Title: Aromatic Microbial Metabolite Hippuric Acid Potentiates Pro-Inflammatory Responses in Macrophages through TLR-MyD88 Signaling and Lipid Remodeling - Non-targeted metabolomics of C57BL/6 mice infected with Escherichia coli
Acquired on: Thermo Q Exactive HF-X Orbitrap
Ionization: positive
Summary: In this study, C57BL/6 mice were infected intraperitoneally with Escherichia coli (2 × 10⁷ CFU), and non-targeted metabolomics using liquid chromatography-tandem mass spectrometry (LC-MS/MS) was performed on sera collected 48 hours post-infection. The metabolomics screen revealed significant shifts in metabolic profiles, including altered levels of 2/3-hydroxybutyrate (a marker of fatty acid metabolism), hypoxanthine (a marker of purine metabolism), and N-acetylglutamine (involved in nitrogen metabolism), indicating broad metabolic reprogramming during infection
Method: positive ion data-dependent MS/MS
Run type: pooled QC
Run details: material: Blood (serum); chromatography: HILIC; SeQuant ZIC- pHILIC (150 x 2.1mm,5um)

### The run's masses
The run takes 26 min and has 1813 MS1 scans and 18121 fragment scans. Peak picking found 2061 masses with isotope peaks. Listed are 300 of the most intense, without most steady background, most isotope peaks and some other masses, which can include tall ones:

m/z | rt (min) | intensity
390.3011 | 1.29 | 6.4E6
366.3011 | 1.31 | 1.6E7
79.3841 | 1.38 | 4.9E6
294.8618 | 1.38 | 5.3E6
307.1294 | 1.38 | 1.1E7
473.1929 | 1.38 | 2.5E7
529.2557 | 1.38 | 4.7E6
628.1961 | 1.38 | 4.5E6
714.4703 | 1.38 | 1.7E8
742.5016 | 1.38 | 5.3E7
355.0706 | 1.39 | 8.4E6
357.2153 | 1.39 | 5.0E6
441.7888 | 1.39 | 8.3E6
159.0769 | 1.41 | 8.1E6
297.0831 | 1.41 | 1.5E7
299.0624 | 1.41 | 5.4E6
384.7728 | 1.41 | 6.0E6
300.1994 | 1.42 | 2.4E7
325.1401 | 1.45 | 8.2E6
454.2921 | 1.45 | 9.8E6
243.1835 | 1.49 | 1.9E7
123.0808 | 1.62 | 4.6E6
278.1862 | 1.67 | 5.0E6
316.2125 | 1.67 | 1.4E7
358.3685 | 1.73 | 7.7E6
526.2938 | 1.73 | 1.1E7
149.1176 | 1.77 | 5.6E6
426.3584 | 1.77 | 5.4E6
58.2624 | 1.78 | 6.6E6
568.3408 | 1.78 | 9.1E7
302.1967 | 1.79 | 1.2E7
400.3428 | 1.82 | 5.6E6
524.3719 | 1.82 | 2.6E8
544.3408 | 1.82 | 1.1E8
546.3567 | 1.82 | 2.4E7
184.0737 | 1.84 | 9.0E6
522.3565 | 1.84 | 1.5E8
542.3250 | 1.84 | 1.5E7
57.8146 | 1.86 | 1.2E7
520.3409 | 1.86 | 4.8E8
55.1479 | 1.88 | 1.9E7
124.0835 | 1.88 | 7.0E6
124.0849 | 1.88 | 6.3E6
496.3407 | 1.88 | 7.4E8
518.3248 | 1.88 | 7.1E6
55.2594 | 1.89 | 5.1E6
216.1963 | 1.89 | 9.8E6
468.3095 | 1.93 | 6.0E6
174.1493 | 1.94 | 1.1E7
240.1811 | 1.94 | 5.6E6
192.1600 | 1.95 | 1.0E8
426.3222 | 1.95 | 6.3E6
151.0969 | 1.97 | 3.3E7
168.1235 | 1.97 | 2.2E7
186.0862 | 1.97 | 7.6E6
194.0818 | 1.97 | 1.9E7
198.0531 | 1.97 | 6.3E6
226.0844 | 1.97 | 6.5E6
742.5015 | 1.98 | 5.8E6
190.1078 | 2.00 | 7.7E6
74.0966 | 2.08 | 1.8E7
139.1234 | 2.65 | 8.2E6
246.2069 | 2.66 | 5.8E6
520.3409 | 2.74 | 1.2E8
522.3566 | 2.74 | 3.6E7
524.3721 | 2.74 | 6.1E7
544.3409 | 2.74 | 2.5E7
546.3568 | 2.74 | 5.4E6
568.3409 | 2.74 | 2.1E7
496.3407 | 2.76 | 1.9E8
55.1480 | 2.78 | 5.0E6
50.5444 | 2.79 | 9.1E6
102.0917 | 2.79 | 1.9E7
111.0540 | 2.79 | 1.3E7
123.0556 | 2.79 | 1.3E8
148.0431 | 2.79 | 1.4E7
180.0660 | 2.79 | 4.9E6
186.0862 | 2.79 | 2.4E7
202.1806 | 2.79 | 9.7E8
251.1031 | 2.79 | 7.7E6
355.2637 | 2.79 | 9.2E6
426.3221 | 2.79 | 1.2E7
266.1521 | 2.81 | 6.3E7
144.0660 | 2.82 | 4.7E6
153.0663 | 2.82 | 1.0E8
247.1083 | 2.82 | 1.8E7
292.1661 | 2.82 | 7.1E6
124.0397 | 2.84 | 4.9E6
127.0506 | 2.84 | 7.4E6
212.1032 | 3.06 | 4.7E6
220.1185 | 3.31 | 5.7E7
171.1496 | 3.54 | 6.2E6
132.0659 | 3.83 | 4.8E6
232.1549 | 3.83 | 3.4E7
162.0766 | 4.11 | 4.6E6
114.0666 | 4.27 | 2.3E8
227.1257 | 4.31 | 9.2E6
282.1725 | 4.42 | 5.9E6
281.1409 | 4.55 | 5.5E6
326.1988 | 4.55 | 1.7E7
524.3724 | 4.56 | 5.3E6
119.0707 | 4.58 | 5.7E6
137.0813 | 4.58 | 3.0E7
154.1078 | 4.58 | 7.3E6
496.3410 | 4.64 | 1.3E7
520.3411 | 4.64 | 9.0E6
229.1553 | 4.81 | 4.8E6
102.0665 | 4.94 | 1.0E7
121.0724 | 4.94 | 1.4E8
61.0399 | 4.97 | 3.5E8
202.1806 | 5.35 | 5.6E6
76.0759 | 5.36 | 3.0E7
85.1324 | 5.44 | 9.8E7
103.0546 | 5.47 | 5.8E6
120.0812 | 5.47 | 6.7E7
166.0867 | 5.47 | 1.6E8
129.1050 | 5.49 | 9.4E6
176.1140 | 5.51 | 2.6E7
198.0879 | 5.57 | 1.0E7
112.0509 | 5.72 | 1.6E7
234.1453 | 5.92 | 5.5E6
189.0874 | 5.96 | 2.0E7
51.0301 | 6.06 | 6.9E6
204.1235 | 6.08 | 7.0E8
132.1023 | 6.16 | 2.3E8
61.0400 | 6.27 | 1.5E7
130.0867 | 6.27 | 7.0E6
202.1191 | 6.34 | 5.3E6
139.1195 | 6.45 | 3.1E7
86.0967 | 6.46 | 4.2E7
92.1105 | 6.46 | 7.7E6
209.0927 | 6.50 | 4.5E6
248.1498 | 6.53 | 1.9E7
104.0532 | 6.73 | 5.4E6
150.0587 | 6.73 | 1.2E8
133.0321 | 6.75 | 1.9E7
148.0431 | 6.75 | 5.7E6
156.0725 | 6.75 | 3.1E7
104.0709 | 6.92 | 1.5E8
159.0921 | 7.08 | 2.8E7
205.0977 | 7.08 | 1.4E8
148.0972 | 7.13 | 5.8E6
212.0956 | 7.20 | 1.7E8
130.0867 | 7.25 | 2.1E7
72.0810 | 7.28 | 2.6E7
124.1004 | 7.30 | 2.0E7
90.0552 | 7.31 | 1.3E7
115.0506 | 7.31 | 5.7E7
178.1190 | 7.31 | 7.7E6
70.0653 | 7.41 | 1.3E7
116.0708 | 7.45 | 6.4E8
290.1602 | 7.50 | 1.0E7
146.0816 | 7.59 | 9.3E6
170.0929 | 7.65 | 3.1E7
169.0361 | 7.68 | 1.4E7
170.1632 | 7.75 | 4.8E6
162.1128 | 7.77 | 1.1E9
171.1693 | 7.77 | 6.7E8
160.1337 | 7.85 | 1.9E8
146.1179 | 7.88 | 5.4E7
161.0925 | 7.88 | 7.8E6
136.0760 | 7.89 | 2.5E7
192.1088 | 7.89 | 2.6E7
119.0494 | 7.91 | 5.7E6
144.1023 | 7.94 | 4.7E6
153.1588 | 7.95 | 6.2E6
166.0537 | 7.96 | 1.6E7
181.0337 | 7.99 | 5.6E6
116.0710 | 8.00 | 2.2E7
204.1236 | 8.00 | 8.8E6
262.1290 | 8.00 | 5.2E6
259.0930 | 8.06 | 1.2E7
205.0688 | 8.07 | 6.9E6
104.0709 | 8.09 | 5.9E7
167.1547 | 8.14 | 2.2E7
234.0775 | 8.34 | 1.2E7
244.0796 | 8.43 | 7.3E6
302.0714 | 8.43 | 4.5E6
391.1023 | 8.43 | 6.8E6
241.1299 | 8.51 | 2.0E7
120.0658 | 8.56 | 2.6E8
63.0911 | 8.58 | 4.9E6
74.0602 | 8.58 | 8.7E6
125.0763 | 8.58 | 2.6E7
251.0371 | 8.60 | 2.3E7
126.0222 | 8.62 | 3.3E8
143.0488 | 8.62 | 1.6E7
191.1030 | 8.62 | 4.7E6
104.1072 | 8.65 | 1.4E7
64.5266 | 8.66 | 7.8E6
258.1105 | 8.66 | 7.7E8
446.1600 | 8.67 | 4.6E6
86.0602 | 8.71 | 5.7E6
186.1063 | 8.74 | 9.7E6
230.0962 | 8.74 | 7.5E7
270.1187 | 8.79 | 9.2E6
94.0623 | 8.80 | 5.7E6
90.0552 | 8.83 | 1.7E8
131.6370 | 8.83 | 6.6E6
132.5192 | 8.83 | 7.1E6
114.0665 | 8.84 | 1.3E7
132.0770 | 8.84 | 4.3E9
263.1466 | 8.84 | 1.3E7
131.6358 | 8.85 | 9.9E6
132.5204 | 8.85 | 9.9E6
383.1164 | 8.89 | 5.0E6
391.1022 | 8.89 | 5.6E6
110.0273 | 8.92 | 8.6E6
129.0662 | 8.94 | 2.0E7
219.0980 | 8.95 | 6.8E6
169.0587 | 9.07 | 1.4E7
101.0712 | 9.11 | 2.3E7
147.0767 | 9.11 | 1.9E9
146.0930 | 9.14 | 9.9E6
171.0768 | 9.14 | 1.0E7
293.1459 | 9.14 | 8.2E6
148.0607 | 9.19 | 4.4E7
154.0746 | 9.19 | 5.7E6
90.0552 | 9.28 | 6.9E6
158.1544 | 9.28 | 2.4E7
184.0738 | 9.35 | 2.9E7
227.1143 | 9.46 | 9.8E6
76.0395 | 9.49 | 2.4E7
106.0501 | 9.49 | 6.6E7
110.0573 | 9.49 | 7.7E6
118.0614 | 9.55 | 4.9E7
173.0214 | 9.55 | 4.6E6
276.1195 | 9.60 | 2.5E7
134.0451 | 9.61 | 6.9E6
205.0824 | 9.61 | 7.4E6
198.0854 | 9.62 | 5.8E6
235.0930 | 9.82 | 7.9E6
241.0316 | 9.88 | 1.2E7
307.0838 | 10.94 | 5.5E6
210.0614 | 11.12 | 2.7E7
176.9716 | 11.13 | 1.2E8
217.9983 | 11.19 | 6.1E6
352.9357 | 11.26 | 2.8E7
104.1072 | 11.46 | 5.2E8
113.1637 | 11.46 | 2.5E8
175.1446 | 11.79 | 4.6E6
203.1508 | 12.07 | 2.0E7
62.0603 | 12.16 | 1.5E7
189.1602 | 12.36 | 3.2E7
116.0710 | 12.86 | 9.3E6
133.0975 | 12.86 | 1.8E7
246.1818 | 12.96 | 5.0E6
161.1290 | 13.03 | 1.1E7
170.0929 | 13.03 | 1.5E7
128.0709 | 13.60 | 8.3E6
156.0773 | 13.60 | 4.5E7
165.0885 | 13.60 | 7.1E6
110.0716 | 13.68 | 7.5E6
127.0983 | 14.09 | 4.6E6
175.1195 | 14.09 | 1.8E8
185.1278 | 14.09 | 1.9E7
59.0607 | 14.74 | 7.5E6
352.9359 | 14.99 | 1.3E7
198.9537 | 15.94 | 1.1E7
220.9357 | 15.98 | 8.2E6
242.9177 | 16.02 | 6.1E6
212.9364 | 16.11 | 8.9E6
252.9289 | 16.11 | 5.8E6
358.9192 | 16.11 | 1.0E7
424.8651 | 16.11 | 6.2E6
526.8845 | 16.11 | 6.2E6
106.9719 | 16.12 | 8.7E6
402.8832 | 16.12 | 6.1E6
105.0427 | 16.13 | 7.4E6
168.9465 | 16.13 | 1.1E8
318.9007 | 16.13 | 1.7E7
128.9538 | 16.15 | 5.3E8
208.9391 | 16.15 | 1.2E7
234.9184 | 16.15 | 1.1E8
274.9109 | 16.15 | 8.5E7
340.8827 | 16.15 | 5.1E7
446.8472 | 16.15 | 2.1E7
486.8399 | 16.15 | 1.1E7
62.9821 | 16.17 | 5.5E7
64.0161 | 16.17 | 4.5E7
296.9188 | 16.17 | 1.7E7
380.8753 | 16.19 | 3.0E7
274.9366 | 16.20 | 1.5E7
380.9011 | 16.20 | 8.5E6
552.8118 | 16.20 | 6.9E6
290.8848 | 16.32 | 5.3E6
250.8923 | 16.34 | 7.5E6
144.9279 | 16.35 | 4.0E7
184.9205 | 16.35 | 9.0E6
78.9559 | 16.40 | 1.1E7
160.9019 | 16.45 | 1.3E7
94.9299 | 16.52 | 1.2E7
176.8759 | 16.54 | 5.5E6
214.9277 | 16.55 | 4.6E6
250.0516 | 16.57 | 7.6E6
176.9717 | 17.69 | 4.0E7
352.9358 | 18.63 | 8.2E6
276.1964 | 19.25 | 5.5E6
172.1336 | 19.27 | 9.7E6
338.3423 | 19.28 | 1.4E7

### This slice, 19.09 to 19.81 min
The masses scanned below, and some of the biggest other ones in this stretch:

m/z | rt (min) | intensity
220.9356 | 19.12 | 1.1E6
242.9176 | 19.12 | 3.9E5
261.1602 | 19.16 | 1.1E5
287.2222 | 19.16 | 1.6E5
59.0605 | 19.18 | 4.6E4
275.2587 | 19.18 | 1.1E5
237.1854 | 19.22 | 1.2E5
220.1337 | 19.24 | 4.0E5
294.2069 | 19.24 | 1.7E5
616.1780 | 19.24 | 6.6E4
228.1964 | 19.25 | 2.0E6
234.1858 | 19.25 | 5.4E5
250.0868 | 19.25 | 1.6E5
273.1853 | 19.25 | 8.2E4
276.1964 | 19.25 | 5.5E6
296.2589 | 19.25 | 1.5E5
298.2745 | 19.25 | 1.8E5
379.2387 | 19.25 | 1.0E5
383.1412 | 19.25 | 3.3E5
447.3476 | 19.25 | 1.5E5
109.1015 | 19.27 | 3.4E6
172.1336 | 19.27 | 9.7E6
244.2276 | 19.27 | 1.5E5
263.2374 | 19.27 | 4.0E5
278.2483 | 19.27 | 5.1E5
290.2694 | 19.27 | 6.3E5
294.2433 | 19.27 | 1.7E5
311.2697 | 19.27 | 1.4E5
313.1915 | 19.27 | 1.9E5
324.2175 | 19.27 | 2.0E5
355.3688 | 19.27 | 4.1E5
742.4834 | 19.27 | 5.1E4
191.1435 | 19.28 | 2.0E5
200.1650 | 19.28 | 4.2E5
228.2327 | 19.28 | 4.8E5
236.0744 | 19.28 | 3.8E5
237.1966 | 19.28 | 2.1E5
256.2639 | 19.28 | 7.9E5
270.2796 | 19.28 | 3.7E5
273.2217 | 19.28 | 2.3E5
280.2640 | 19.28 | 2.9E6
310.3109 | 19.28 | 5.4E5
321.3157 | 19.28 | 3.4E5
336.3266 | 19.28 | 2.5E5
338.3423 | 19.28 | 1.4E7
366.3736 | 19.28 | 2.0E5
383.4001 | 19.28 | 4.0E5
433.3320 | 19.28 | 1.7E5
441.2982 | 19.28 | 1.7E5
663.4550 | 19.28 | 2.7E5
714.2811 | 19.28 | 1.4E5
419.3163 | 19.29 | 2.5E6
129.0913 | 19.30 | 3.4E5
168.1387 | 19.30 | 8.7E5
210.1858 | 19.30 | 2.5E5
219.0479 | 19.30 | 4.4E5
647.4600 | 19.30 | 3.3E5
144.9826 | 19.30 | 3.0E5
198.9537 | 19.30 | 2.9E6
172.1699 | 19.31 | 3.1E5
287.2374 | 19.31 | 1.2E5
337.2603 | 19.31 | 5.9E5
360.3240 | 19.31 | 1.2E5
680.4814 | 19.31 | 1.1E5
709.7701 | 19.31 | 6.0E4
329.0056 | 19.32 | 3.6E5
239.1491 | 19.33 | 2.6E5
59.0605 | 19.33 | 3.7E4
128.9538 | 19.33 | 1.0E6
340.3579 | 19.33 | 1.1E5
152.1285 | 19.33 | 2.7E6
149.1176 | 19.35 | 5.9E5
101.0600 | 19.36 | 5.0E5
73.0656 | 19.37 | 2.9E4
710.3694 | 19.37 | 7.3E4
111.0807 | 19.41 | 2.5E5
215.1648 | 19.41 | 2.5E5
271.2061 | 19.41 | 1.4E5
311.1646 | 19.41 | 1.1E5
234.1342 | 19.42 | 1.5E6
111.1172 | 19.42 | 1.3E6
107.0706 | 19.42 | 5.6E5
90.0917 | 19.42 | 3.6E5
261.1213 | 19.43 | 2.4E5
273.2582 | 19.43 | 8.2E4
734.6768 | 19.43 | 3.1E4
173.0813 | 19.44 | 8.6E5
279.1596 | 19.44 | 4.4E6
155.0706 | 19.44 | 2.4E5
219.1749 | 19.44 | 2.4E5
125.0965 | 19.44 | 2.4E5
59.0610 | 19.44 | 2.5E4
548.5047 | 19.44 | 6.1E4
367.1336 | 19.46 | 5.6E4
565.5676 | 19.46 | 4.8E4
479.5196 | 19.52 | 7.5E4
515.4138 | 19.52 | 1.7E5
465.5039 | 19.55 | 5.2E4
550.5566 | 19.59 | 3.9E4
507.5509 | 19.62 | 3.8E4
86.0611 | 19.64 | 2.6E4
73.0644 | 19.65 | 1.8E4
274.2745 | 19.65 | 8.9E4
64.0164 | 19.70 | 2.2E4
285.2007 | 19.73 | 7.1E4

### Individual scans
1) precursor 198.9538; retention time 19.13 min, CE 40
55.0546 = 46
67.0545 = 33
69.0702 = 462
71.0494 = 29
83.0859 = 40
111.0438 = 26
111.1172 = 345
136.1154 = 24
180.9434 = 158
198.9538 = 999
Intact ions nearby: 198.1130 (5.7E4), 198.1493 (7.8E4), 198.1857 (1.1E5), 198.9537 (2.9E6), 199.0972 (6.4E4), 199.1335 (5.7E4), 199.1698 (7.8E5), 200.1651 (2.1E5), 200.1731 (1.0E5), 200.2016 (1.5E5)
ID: Ion formula CH6NaO6P2+; adduct and structure open.

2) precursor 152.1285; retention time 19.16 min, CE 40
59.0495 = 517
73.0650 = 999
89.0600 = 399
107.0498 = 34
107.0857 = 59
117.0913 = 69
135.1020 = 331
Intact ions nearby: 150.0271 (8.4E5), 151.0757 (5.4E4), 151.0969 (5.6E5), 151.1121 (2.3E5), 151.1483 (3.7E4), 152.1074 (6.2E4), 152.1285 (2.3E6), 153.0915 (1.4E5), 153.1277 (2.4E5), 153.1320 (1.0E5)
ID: Likely formula C6H14O3 ([M+NH4]+, ion C6H18NO3+). Likely class: Organooxygen compounds.
Possible structures for C6H14O3 [M+NH4]+ (probability): 2-(2-Ethoxyethoxy)ethanol, CCOCCOCCO 60% | something else 40%
Peaks: m/z 135.1020 C6H15O3+ (NH3 lost) | m/z 117.0913 C6H13O2+ (H2O + NH3 lost) | m/z 89.0600 C4H9O2+ | m/z 73.0650 C4H9O+ | m/z 59.0495 C3H7O+

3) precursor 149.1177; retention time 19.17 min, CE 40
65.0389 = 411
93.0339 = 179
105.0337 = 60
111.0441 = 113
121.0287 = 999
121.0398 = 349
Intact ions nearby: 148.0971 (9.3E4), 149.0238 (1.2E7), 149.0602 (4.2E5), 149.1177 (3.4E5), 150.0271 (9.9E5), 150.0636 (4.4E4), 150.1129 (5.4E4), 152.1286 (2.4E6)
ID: Ion formula probably C7H17O3+. The spectrum may be mixed.

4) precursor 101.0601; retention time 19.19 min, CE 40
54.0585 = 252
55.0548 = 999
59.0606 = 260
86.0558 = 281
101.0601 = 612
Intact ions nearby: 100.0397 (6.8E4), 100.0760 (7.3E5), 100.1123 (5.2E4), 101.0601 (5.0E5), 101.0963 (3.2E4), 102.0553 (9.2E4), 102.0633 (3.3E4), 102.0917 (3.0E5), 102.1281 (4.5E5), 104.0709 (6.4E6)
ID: Likely formula C5H8O2 ([M+H]+, ion C5H9O2+).
Possible structures for C5H8O2 [M+H]+ (probability): Tiglic acid, CC=C(C)C(=O)O 28% | 3,3-Dimethylacrylic acid, CC(C)=CC(=O)O 8% | Acetylacetone, CC(=O)CC(C)=O 4% | something else 60%
Peaks: m/z 101.0601 precursor | m/z 55.0548 C4H7+ (CH2O2 lost)

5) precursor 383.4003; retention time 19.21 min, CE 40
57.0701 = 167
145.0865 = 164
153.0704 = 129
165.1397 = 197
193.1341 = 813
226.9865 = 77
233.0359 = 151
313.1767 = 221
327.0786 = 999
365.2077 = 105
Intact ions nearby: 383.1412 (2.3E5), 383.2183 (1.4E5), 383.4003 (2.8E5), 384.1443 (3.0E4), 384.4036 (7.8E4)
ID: Low-mass fragments fit 165.1397 C10H17N2+, 145.0865 C7H13O3+, 57.0701 C4H9+. No formula scored well. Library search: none. The spectrum may be mixed.

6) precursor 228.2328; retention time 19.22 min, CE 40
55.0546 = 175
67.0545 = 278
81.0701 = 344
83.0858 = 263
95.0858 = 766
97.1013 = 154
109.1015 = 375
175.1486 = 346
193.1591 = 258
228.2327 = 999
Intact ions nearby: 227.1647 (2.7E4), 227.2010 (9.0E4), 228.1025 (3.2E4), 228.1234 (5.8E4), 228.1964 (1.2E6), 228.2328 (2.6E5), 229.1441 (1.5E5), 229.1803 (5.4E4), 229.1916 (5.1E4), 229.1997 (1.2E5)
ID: Ion formula C14H30NO+; adduct and structure open.
Peaks: m/z 228.2327 precursor | m/z 109.1015 C8H13+ | m/z 97.1013 C7H13+ | m/z 95.0858 C7H11+ | m/z 83.0858 C6H11+ | m/z 81.0701 C6H9+ | m/z 67.0545 C5H7+ | m/z 55.0546 C4H7+

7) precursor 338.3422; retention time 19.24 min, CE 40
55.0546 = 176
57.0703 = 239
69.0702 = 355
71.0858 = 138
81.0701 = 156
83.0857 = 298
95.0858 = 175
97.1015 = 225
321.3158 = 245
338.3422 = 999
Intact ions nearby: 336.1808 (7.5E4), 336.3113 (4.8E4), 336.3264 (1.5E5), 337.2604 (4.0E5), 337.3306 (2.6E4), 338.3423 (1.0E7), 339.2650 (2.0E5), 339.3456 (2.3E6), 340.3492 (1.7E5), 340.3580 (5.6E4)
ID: Ion formula C22H44NO+; adduct and structure open. Likely class: Fatty Acyls.
Peaks: m/z 338.3422 precursor | m/z 321.3158 C22H41O+ (NH3 lost) | m/z 97.1015 C7H13+ | m/z 95.0858 C7H11+ | m/z 83.0857 C6H11+ | m/z 81.0701 C6H9+ | m/z 71.0858 C5H11+ | m/z 69.0702 C5H9+ | m/z 57.0703 C4H9+ | m/z 55.0546 C4H7+

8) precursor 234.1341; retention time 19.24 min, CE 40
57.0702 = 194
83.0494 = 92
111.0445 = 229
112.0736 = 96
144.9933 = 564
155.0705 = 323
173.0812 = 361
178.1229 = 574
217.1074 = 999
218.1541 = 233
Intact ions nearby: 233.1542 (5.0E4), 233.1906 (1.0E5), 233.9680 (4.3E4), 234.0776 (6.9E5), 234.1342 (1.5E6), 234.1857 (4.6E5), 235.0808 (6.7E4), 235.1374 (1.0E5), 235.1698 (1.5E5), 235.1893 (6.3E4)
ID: Likely Lactone G (AA-DEG), O=C1CCCCC(=O)OCCOCCO1 or a close isomer (C10H16O5, [M+NH4]+).
Possible structures for C10H16O5 [M+NH4]+ (probability): Lactone G (AA-DEG), O=C1CCCCC(=O)OCCOCCO1 39% | something else 61%
Peaks: m/z 217.1074 C10H17O5+ (NH3 lost) | m/z 173.0812 C8H13O4+ (C2H7NO lost) | m/z 155.0705 C8H11O3+ | m/z 111.0445 C6H7O2+ | m/z 83.0494 C5H7O+ | m/z 57.0702 C4H9+

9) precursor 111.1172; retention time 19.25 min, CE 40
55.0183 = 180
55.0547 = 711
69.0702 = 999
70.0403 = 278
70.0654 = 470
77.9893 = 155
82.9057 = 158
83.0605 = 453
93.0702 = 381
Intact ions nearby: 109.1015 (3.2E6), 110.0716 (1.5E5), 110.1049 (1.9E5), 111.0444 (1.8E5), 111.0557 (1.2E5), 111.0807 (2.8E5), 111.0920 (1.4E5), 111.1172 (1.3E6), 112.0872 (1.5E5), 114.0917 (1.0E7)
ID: Precursor loses C3H6 to 69.0702, C4H8 to 55.0547. Low-mass fragments fit 69.0702 C5H9+, 55.0547 C4H7+. No formula scored well. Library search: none.

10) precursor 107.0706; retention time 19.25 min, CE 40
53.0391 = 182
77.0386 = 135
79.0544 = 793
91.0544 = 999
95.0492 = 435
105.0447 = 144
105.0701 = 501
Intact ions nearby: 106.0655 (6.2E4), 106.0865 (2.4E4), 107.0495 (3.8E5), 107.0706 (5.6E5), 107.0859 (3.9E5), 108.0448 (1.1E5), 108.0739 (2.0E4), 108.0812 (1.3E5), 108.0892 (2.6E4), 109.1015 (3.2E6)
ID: Ion formula C4H11O3+; adduct and structure open. A better scan would help confirm this. The spectrum may be mixed.

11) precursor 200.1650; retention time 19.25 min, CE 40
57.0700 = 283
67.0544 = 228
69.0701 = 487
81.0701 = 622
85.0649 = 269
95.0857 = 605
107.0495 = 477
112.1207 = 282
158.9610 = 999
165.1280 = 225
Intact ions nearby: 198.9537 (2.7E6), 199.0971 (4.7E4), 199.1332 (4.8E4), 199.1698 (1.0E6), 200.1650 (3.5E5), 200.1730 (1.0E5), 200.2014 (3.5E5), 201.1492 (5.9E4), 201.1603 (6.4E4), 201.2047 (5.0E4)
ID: Ion formula C11H22NO2+; adduct and structure open. The spectrum may be mixed.
Peaks: m/z 165.1280 C11H17O+ (H2O + NH3 lost) | m/z 107.0495 C7H7O+ | m/z 95.0857 C7H11+ | m/z 85.0649 C5H9O+ | m/z 81.0701 C6H9+ | m/z 69.0701 C5H9+ | m/z 67.0544 C5H7+ | m/z 57.0700 C4H9+

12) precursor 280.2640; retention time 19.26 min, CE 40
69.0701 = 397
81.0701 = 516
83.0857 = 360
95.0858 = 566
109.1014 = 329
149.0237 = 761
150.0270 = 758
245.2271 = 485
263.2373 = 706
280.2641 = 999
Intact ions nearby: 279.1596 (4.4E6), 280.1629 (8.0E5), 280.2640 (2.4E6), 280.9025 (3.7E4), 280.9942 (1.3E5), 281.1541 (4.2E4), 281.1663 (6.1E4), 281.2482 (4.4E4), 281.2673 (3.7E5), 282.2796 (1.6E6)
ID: Ion formula C18H34NO+; adduct and structure open.
Peaks: m/z 280.2641 precursor | m/z 263.2373 C18H31O+ (NH3 lost) | m/z 245.2271 C18H29+ (H2O + NH3 lost) | m/z 109.1014 C8H13+ | m/z 95.0858 C7H11+ | m/z 83.0857 C6H11+ | m/z 81.0701 C6H9+ | m/z 69.0701 C5H9+

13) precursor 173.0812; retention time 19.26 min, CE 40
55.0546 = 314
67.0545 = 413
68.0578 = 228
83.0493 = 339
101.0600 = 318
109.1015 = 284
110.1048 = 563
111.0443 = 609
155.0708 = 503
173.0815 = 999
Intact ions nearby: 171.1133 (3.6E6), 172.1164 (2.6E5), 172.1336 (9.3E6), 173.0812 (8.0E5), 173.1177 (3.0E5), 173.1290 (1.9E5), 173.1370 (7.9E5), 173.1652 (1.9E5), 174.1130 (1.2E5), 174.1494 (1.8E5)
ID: Ion formula C8H13O4+; adduct and structure open. Possibly formed in the source.
Peaks: m/z 173.0815 precursor | m/z 155.0708 C8H11O3+ (H2O lost) | m/z 111.0443 C6H7O2+ (C2H6O2 lost) | m/z 101.0600 C5H9O2+ (C3H4O2 lost) | m/z 83.0493 C5H7O+ (C3H6O3 lost) | m/z 67.0545 C5H7+ | m/z 55.0546 C4H7+

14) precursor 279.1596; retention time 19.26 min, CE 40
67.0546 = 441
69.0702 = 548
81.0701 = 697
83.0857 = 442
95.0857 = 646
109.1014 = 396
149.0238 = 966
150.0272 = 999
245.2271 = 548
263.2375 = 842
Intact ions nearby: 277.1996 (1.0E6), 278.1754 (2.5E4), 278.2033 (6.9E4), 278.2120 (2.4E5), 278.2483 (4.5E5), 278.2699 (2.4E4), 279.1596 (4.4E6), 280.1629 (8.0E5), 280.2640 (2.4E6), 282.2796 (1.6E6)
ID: Likely formula C16H22O4 ([M+H]+, ion C16H23O4+).
Peaks: m/z 149.0238 C8H5O3+ | m/z 109.1014 C8H13+ | m/z 95.0857 C7H11+ | m/z 83.0857 C6H11+ | m/z 81.0701 C6H9+ | m/z 69.0702 C5H9+ | m/z 67.0546 C5H7+

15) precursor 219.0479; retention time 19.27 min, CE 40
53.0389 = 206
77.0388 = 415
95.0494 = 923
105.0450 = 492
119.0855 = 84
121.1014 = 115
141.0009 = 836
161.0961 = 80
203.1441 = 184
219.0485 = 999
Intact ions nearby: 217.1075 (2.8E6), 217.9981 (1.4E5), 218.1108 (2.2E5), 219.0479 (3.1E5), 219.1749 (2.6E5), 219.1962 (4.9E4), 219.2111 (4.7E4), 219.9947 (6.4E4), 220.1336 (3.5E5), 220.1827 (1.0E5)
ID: [M+H]+ of C12H10O2S: Diphenylsulfone, O=S(=O)(c1ccccc1)c1ccccc1. Likely class: Benzene and substituted derivatives.
Possible structures for C12H10O2S [M+H]+ (probability): Diphenylsulfone, O=S(=O)(c1ccccc1)c1ccccc1 91% | something else 9%
Peaks: m/z 219.0485 precursor | m/z 141.0009 C6H5O2S+ (C6H6 lost) | m/z 119.0855 C9H11+ (C3O2S lost) | m/z 95.0494 C6H7O+ | m/z 77.0388 C6H5+ phenyl | m/z 53.0389 C4H5+

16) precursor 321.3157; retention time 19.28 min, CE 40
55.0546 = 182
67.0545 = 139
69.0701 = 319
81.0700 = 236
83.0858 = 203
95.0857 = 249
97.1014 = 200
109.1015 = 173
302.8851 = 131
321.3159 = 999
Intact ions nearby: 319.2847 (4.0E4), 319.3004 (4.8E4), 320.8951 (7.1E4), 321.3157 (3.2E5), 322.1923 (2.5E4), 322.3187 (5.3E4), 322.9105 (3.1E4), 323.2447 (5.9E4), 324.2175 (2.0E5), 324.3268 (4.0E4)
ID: Appears at about the same time as scan 7, and the two masses fit one molecule, C22H43NO, as [M+H]+ there and [M+H-NH3]+ here. The ion is then C22H41O+.
Peaks: m/z 321.3159 precursor | m/z 109.1015 C8H13+ | m/z 97.1014 C7H13+ | m/z 95.0857 C7H11+ | m/z 83.0858 C6H11+ | m/z 81.0700 C6H9+ | m/z 69.0701 C5H9+ | m/z 67.0545 C5H7+ | m/z 55.0546 C4H7+

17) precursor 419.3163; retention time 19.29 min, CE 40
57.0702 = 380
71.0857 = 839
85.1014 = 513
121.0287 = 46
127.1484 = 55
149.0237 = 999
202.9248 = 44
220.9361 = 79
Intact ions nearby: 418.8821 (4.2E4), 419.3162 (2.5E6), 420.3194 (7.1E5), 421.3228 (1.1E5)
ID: Likely formula C26H42O4 ([M+H]+, ion C26H43O4+). Likely class: Benzene and substituted derivatives.
Peaks: m/z 149.0237 C8H5O3+ | m/z 127.1484 C9H19+ | m/z 121.0287 C7H5O2+ | m/z 85.1014 C6H13+ | m/z 71.0857 C5H11+ | m/z 57.0702 C4H9+

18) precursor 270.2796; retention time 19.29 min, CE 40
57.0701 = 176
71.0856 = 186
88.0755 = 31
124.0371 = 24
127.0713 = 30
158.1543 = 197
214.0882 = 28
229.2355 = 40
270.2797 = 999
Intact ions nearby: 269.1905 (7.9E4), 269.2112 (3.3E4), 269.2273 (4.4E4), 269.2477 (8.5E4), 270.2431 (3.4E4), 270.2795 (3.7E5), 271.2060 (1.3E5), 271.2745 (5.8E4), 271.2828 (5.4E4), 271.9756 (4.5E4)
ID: Likely formula C17H35NO ([M+H]+, ion C17H36NO+).
Possible structures for C17H35NO [M+H]+ (probability): N,N-bis(2-ethylhexyl)formamide, CCCCC(CC)CN(C=O)CC(CC)CCCC 28% | N,N-dioctylformamide, CCCCCCCCN(C=O)CCCCCCCC 6% | N-octylnonanamide, CCCCCCCCNC(=O)CCCCCCCC 4% | something else 62%
Peaks: m/z 270.2797 precursor | m/z 158.1543 C9H20NO+ | m/z 88.0755 C4H10NO+ | m/z 71.0856 C5H11+ | m/z 57.0701 C4H9+

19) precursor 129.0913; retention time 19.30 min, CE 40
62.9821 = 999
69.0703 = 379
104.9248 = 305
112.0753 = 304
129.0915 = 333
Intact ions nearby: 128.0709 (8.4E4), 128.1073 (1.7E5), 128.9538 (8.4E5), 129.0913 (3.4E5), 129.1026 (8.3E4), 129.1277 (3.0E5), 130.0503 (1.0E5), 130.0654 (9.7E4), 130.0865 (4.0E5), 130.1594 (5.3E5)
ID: Ion formula C7H13O2+; adduct and structure open. The spectrum may be mixed.

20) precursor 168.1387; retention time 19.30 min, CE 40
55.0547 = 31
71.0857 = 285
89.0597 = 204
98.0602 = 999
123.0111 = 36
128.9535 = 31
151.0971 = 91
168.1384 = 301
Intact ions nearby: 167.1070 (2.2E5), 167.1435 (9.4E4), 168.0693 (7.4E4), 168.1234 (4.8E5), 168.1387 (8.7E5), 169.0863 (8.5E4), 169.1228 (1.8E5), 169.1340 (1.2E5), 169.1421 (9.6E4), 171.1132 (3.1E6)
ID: Ion formula C10H18NO+; adduct and structure open.
Possible structures (probability): N-(2-methylbutyl)-4-oxopentanamide, CCC(C)CNC(=O)CCC(C)=O as [M+H-H2O]+ 24% | C#CCCC(=O)NCC(C)CC as [M+H]+ (in silico) 4% | something else 72%
Peaks: m/z 168.1384 precursor | m/z 98.0602 C5H8NO+ (C5H10 lost) | m/z 71.0857 C5H11+ (C5H7NO lost)

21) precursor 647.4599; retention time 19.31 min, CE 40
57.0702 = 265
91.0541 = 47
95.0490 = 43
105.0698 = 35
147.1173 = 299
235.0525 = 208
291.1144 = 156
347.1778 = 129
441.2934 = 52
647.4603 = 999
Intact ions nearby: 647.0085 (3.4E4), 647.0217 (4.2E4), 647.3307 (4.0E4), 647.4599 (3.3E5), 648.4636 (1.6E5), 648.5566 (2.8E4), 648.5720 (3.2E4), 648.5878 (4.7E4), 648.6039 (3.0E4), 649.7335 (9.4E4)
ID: [M+H]+ of C42H63O3P; best candidate, uncertain: Irgafos 168, CC(C)(C)c1ccc(OP(Oc2ccc(C(C)(C)C)cc2C(C)(C)C)Oc2ccc(C(C)(C)C)cc2C(C)(C)C)c(C(C)(C)C)c1. Likely class: Benzene and substituted derivatives.
Possible structures for C42H63O3P [M+H]+ (probability): Irgafos 168, CC(C)(C)c1ccc(OP(Oc2ccc(C(C)(C)C)cc2C(C)(C)C)Oc2ccc(C(C)(C)C)cc2C(C)(C)C)c(C(C)(C)C)c1 51% | tris(3,5-ditert-butylphenyl) phosphite, CC(C)(C)c1cc(OP(Oc2cc(C(C)(C)C)cc(C(C)(C)C)c2)Oc2cc(C(C)(C)C)cc(C(C)(C)C)c2)cc(C(C)(C)C)c1 7% | something else 42%
Peaks: m/z 647.4603 precursor | m/z 347.1778 C20H28O3P+ | m/z 291.1144 C16H20O3P+ | m/z 235.0525 C12H12O3P+ | m/z 147.1173 C11H15+ | m/z 105.0698 C8H9+ | m/z 91.0541 C7H7+ | m/z 57.0702 C4H9+

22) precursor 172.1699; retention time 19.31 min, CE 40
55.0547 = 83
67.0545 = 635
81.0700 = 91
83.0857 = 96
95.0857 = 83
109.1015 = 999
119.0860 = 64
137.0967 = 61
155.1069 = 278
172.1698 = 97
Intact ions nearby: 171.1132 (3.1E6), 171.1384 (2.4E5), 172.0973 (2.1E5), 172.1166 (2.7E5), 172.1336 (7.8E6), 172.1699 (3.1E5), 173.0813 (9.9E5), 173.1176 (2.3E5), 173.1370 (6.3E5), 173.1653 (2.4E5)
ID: Ion formula C10H22NO+; adduct and structure open.
Peaks: m/z 172.1698 precursor | m/z 109.1015 C8H13+ | m/z 95.0857 C7H11+ | m/z 83.0857 C6H11+ (C4H11NO lost) | m/z 81.0700 C6H9+ | m/z 67.0545 C5H7+ | m/z 55.0547 C4H7+

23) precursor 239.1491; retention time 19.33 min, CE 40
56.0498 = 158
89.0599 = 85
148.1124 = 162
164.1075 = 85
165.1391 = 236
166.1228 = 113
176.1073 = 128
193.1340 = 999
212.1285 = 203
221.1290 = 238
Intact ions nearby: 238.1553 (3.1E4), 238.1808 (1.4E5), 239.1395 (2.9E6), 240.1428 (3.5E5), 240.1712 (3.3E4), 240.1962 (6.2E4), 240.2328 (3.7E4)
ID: Low-mass fragments fit 166.1228 C10H16NO+, 165.1391 C10H17N2+, 164.1075 C10H14NO+, 89.0599 C4H9O2+, 56.0498 C3H6N+. No formula scored well. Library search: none. The spectrum may be mixed.

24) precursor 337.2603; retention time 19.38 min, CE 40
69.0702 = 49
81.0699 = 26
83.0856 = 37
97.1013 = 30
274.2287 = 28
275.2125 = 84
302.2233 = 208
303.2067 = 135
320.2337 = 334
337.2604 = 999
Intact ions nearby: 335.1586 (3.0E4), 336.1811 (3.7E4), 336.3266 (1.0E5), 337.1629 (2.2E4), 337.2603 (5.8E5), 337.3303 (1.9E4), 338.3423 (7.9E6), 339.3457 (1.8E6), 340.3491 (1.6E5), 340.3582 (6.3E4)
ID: Ion formula probably C18H33N4O2+.
Peaks: m/z 337.2604 precursor | m/z 320.2337 C18H30N3O2+ (NH3 lost) | m/z 302.2233 C18H28N3O+ (H2O + NH3 lost) | m/z 275.2125 C17H27N2O+ (CH6N2O lost) | m/z 274.2287 C17H28N3+ (CH5NO2 lost) | m/z 97.1013 C7H13+ | m/z 83.0856 C6H11+ | m/z 81.0699 C6H9+ | m/z 69.0702 C5H9+

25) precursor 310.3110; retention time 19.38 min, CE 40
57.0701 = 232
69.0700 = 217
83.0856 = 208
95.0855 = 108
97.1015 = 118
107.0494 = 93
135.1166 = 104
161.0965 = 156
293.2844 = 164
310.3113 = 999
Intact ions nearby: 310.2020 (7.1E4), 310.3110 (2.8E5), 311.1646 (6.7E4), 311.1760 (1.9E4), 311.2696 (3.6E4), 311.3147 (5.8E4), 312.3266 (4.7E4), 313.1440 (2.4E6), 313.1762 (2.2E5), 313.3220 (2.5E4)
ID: Ion formula C20H40NO+; adduct and structure open.
Peaks: m/z 310.3113 precursor | m/z 293.2844 C20H37O+ (NH3 lost) | m/z 135.1166 C10H15+ | m/z 97.1015 C7H13+ | m/z 95.0855 C7H11+ | m/z 83.0856 C6H11+ | m/z 69.0700 C5H9+ | m/z 57.0701 C4H9+

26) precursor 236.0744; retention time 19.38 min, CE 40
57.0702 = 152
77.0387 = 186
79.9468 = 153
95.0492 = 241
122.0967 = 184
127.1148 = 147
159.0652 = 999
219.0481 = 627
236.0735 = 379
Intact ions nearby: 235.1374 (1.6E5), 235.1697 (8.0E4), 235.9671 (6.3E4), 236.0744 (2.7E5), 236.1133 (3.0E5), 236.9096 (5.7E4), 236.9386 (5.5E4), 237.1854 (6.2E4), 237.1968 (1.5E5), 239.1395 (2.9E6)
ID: Ion formula C12H14NO2S+; adduct and structure open. Another ion of the same compound would help confirm this. The spectrum may be mixed.
Peaks: m/z 236.0735 precursor | m/z 219.0481 C12H11O2S+ (NH3 lost) | m/z 95.0492 C6H7O+ | m/z 77.0387 C6H5+ | m/z 57.0702 C4H9+

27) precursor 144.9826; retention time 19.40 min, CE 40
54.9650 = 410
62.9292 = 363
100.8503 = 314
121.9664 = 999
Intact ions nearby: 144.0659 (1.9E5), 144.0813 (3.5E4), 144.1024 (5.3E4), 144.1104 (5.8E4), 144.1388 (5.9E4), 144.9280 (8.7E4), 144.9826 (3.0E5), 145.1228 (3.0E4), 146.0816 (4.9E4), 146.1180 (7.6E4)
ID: Reads as inorganic or metal-containing ion.

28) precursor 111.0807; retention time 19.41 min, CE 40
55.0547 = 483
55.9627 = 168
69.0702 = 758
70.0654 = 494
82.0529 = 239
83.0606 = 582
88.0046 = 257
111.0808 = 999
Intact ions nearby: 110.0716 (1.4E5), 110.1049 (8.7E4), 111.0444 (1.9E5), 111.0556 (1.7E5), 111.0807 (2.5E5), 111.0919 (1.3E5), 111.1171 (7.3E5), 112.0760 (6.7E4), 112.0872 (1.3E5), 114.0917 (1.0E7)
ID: Precursor loses C2H2O to 69.0702. Low-mass fragments fit 83.0606 C4H7N2+, 70.0654 C4H8N+, 69.0702 C5H9+, 55.0547 C4H7+. Often a marker: 70.0654 (proline immonium); isomers are possible. No formula scored well. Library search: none. The spectrum may be mixed.

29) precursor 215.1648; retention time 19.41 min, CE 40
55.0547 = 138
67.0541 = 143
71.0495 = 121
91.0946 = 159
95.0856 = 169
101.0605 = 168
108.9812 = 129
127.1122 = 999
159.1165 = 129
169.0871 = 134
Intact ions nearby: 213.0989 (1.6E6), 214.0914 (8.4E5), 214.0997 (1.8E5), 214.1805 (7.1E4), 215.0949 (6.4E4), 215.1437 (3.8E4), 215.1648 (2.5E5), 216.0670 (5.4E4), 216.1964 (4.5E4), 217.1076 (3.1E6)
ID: Ion formula probably C12H23O3+.
Possible structures for C12H22O3 [M+H]+ (probability): (3-methyloxiran-2-yl)methyl octanoate, CCCCCCCC(=O)OCC1OC1C 17% | [(1S,2S)-1-ethoxy-2-pentylcyclopropyl] acetate, CCCCCC1CC1(OCC)OC(C)=O 3% | something else 80%
Peaks: m/z 127.1122 C8H15O+ (C4H8O2 lost) | m/z 101.0605 C5H9O2+ | m/z 95.0856 C7H11+ | m/z 71.0495 C4H7O+ | m/z 67.0541 C5H7+ | m/z 55.0547 C4H7+

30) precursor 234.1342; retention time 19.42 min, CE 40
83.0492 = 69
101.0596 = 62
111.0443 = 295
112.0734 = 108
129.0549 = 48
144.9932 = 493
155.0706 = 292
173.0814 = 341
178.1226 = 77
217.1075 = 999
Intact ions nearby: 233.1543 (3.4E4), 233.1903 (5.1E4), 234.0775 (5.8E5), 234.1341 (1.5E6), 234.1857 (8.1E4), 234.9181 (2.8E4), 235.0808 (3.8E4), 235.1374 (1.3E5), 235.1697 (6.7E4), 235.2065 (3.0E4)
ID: Ion formula C10H20NO5+; adduct and structure open.
Peaks: m/z 217.1075 C10H17O5+ (NH3 lost) | m/z 173.0814 C8H13O4+ (C2H7NO lost) | m/z 155.0706 C8H11O3+ | m/z 129.0549 C6H9O3+ | m/z 111.0443 C6H7O2+ | m/z 101.0596 C5H9O2+ | m/z 83.0492 C5H7O+

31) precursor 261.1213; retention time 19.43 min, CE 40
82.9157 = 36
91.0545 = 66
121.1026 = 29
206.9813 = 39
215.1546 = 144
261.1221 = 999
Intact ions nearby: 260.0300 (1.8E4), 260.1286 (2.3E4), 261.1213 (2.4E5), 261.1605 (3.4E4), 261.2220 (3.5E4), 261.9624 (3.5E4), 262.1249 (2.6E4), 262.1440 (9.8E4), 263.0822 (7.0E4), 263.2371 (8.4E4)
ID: Ion formula probably C12H18N2NaO3+. Another ion of the same compound would help confirm this.

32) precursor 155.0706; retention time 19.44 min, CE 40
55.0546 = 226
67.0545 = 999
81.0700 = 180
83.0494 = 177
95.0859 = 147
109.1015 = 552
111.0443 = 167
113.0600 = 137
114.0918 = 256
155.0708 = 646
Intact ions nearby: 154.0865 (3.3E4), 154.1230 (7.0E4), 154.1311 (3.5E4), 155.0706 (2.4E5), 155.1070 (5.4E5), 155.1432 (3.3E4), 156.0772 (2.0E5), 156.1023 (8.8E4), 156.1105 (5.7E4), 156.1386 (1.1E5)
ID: Ion formula C8H11O3+; adduct and structure open. Possibly formed in the source.
Peaks: m/z 155.0708 precursor | m/z 113.0600 C6H9O2+ (C2H2O lost) | m/z 111.0443 C6H7O2+ (C2H4O lost) | m/z 83.0494 C5H7O+ (C3H4O2 lost) | m/z 81.0700 C6H9+ (C2H2O3 lost) | m/z 67.0545 C5H7+ (C3H4O3 lost) | m/z 55.0546 C4H7+

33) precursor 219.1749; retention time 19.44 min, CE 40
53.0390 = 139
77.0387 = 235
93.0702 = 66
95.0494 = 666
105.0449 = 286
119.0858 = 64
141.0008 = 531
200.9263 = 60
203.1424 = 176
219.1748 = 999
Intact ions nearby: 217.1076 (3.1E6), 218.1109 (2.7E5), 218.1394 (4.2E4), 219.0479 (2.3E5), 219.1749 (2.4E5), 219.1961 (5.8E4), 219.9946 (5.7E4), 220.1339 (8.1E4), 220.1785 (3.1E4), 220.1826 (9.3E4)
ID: Ion formula C15H23O+; adduct and structure open.
Peaks: m/z 219.1748 precursor | m/z 119.0858 C9H11+ | m/z 95.0494 C6H7O+ | m/z 93.0702 C7H9+ | m/z 77.0387 C6H5+ | m/z 53.0390 C4H5+

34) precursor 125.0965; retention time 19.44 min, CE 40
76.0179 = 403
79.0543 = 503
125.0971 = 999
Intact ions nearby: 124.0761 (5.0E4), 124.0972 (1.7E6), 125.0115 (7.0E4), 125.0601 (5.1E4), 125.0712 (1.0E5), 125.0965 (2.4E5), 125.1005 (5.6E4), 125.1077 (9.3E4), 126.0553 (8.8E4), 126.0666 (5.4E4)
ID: Ion formula C8H13O+; adduct and structure open. Another ion of the same compound would help confirm this.
Peaks: m/z 125.0971 precursor | m/z 79.0543 C6H7+ (C2H6O lost)

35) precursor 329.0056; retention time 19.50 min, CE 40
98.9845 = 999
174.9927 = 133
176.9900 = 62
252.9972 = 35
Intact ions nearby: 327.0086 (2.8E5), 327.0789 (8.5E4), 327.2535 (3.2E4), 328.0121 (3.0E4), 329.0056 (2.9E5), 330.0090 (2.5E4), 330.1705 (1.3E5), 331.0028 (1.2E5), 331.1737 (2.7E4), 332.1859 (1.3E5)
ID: Ion formula probably C9H19Cl3O4P+. Likely class: Organic phosphoric acids and derivatives. What was isolated is the M+2 isotope of that ion.

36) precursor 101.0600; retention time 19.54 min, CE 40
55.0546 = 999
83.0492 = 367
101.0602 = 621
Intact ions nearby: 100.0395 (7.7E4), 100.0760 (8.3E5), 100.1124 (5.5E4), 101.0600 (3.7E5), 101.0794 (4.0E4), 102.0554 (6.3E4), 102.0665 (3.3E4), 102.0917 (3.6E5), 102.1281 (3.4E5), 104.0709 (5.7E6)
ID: Likely formula C5H8O2 ([M+H]+, ion C5H9O2+). A better scan would help confirm this.
Possible structures for C5H8O2 [M+H]+ (probability): Glutaraldehyde, O=CCCCC=O 21% | Acetylacetone, CC(=O)CC(C)=O 5% | Tiglic acid, CC=C(C)C(=O)O 4% | Allyl acetate, C=CCOC(C)=O 4% | 2(3H)-Furanone, dihydro-3-methyl-, (R)-, CC1CCOC1=O 3% | something else 63%
Peaks: m/z 101.0602 precursor | m/z 83.0492 C5H7O+ (H2O lost) | m/z 55.0546 C4H7+ (CH2O2 lost)

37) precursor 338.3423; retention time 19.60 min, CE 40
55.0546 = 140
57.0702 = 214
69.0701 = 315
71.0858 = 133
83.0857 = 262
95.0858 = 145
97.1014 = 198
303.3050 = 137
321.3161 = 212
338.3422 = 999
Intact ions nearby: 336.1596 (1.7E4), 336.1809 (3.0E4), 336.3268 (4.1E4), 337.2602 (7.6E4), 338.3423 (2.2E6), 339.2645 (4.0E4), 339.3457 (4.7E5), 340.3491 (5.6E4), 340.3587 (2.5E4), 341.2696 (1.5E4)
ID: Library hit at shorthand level: FA 22:1 amide | C22H43NO | [M+H]+. Compound class: fatty acid amide.
Peaks: m/z 338.3422 precursor | m/z 321.3161 C22H41O+ (NH3 lost) | m/z 303.3050 C22H39+ (H2O + NH3 lost) | m/z 97.1014 C7H13+ | m/z 95.0858 C7H11+ | m/z 83.0857 C6H11+ | m/z 71.0858 C5H11+ | m/z 69.0701 C5H9+ | m/z 57.0702 C4H9+ | m/z 55.0546 C4H7+

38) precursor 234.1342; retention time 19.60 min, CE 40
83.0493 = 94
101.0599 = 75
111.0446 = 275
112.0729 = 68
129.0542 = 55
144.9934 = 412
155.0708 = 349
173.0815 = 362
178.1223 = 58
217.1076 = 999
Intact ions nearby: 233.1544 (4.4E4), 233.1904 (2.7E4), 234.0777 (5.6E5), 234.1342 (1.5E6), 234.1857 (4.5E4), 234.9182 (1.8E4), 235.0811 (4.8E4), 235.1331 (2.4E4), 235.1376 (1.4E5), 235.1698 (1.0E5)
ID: Ion formula C10H20NO5+; adduct and structure open.
Peaks: m/z 217.1076 C10H17O5+ (NH3 lost) | m/z 173.0815 C8H13O4+ (C2H7NO lost) | m/z 155.0708 C8H11O3+ | m/z 129.0542 C6H9O3+ | m/z 111.0446 C6H7O2+ | m/z 101.0599 C5H9O2+ | m/z 83.0493 C5H7O+

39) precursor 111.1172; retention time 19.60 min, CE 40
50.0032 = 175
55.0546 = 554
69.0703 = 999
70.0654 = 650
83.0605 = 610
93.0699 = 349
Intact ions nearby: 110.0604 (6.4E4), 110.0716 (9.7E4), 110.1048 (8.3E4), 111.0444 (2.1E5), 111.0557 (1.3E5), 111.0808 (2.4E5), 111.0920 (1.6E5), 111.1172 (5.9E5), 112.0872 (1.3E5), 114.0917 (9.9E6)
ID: Precursor loses C3H6 to 69.0703, C4H8 to 55.0546. Low-mass fragments fit 69.0703 C5H9+, 55.0546 C4H7+. No formula scored well. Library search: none. The spectrum may be mixed.

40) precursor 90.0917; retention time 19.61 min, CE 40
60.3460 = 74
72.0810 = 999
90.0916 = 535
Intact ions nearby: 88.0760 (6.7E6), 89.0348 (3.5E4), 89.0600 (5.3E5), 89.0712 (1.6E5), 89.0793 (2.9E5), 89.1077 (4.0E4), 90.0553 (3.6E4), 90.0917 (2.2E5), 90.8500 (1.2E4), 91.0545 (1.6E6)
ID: Ion formula C4H12NO+; adduct and structure open. A better scan would help confirm this.
Possible structures for C4H11NO [M+H]+ (probability): Dimethylethanolamine, CN(C)CCO 27% | 2-(ethylamino)ethanol, CCNCCO 4% | something else 69%
Peaks: m/z 90.0916 precursor | m/z 72.0810 C4H10N+ (H2O lost)

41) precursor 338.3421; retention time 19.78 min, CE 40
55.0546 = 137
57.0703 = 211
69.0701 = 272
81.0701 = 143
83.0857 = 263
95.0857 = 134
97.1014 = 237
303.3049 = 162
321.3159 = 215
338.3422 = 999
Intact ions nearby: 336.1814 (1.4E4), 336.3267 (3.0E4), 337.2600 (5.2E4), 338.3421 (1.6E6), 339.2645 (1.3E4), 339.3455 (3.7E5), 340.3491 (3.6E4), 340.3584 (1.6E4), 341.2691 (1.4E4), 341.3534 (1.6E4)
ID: Likely formula C22H43NO ([M+H]+, ion C22H44NO+). Likely class: Fatty Acyls.
Peaks: m/z 338.3422 precursor | m/z 321.3159 C22H41O+ (NH3 lost) | m/z 303.3049 C22H39+ (H2O + NH3 lost) | m/z 97.1014 C7H13+ | m/z 95.0857 C7H11+ | m/z 83.0857 C6H11+ | m/z 81.0701 C6H9+ | m/z 69.0701 C5H9+ | m/z 57.0703 C4H9+ | m/z 55.0546 C4H7+

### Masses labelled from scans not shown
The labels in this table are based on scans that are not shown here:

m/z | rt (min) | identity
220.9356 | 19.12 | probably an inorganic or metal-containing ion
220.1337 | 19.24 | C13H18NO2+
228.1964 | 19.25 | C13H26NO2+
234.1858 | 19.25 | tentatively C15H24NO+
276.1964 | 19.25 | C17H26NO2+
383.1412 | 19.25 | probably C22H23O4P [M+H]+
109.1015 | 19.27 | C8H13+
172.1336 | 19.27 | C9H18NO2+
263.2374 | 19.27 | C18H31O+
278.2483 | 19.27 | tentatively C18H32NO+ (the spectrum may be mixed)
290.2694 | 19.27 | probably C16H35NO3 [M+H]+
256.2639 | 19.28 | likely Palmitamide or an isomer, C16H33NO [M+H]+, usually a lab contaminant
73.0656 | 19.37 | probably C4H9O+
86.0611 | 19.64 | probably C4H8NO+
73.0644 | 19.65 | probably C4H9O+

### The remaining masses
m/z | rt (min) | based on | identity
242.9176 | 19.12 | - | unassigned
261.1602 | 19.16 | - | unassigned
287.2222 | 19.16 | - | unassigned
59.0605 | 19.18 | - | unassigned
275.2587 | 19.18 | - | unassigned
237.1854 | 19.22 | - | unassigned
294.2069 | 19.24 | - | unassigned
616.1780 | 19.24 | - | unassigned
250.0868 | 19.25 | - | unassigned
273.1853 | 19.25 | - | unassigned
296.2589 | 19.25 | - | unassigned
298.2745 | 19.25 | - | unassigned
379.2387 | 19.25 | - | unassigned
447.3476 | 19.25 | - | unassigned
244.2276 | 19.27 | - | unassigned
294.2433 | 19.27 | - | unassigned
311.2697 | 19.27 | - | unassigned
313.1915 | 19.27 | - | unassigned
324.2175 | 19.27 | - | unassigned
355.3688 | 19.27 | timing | probably [M+NH4]+ of the molecule that gives 338.3423 (putatively FA 22:1 amide), usually a lab contaminant
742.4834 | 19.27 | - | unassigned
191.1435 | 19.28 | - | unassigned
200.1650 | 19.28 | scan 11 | C11H22NO2+ (the spectrum may be mixed)
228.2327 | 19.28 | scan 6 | C14H30NO+
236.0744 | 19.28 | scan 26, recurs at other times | probably C12H14NO2S+ (the spectrum may be mixed) (perhaps background, or a peak's tail)
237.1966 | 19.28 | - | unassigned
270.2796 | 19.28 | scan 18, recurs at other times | probably C17H35NO [M+H]+ (perhaps background, or a peak's tail)
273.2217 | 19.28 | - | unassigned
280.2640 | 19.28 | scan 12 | C18H34NO+
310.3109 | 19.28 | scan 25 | C20H40NO+
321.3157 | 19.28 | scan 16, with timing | probably [M+H-NH3]+ of the molecule that gives 338.3423 (putatively FA 22:1 amide), usually a lab contaminant
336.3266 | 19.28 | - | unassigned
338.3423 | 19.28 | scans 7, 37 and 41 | putatively FA 22:1 amide, C22H43NO [M+H]+, usually a lab contaminant
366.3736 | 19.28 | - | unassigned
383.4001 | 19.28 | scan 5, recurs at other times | unassigned (perhaps background, or a peak's tail)
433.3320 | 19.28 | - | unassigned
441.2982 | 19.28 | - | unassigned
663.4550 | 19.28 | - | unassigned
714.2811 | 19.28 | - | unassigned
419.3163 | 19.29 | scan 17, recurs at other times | probably C26H42O4 [M+H]+ (perhaps background, or a peak's tail)
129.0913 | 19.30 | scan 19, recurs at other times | probably C7H13O2+ (the spectrum may be mixed) (perhaps background, or a peak's tail)
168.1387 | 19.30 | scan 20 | C10H18NO+
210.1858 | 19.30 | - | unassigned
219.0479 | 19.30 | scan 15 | Diphenylsulfone, C12H10O2S [M+H]+, usually a lab contaminant
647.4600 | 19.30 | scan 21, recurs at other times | tentatively Irgafos 168, C42H63O3P [M+H]+, usually a lab contaminant (perhaps background, or a peak's tail)
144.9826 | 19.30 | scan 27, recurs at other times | probably an inorganic or metal-containing ion (perhaps background, or a peak's tail)
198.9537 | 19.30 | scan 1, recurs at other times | probably CH6NaO6P2+ (perhaps background, or a peak's tail)
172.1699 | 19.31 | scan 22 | C10H22NO+
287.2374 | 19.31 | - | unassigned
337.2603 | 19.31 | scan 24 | tentatively C18H33N4O2+
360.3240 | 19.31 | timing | probably [M+Na]+ of the molecule that gives 338.3423 (putatively FA 22:1 amide), usually a lab contaminant
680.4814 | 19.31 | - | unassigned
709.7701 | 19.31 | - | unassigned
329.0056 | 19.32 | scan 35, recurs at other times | perhaps an isotope peak of C9H19Cl3O4P+ (perhaps background, or a peak's tail)
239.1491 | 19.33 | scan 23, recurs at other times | unassigned (perhaps background, or a peak's tail)
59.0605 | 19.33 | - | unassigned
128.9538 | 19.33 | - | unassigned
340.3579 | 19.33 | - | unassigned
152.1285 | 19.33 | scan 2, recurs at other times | probably C6H14O3 [M+NH4]+ (perhaps background, or a peak's tail)
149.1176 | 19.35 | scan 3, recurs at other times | tentatively C7H17O3+ (the spectrum may be mixed) (perhaps background, or a peak's tail)
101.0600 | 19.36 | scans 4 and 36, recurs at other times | probably C5H8O2 [M+H]+ (perhaps background, or a peak's tail)
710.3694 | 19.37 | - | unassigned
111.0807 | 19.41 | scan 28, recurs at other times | unassigned (perhaps background, or a peak's tail)
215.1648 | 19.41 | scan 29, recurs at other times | tentatively C12H23O3+ (perhaps background, or a peak's tail)
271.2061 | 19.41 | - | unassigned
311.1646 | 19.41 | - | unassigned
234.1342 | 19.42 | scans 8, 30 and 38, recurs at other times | likely Lactone G (AA-DEG) or an isomer, C10H16O5 [M+NH4]+, usually a lab contaminant (perhaps background, or a peak's tail)
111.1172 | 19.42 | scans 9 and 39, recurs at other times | unassigned (perhaps background, or a peak's tail)
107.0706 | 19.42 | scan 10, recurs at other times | probably C4H11O3+ (the spectrum may be mixed) (perhaps background, or a peak's tail)
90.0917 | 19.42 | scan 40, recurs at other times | probably C4H12NO+ (perhaps background, or a peak's tail)
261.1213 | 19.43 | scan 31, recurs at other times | tentatively C12H18N2NaO3+ (perhaps background, or a peak's tail)
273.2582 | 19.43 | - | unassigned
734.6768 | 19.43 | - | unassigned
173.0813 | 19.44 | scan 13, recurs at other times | C8H13O4+ (perhaps background, or a peak's tail)
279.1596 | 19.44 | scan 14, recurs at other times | probably C16H22O4 [M+H]+ (perhaps background, or a peak's tail)
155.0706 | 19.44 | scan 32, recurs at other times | C8H11O3+ (perhaps background, or a peak's tail)
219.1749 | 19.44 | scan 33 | C15H23O+
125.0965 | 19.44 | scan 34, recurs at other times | probably C8H13O+ (perhaps background, or a peak's tail)
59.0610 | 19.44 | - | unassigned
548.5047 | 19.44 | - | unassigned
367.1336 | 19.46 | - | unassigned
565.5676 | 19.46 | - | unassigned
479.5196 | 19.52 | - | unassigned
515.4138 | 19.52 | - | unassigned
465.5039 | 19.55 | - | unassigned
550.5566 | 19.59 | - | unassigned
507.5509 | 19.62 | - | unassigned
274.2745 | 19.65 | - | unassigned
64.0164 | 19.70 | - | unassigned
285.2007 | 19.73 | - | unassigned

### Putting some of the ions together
- At 19.28 min, 4 masses probably come from one molecule, putatively FA 22:1 amide (C22H43NO), usually a lab contaminant: 338.3423 [M+H]+, 360.3240 [M+Na]+, 355.3688 [M+NH4]+ and 321.3157 [M+H-NH3]+.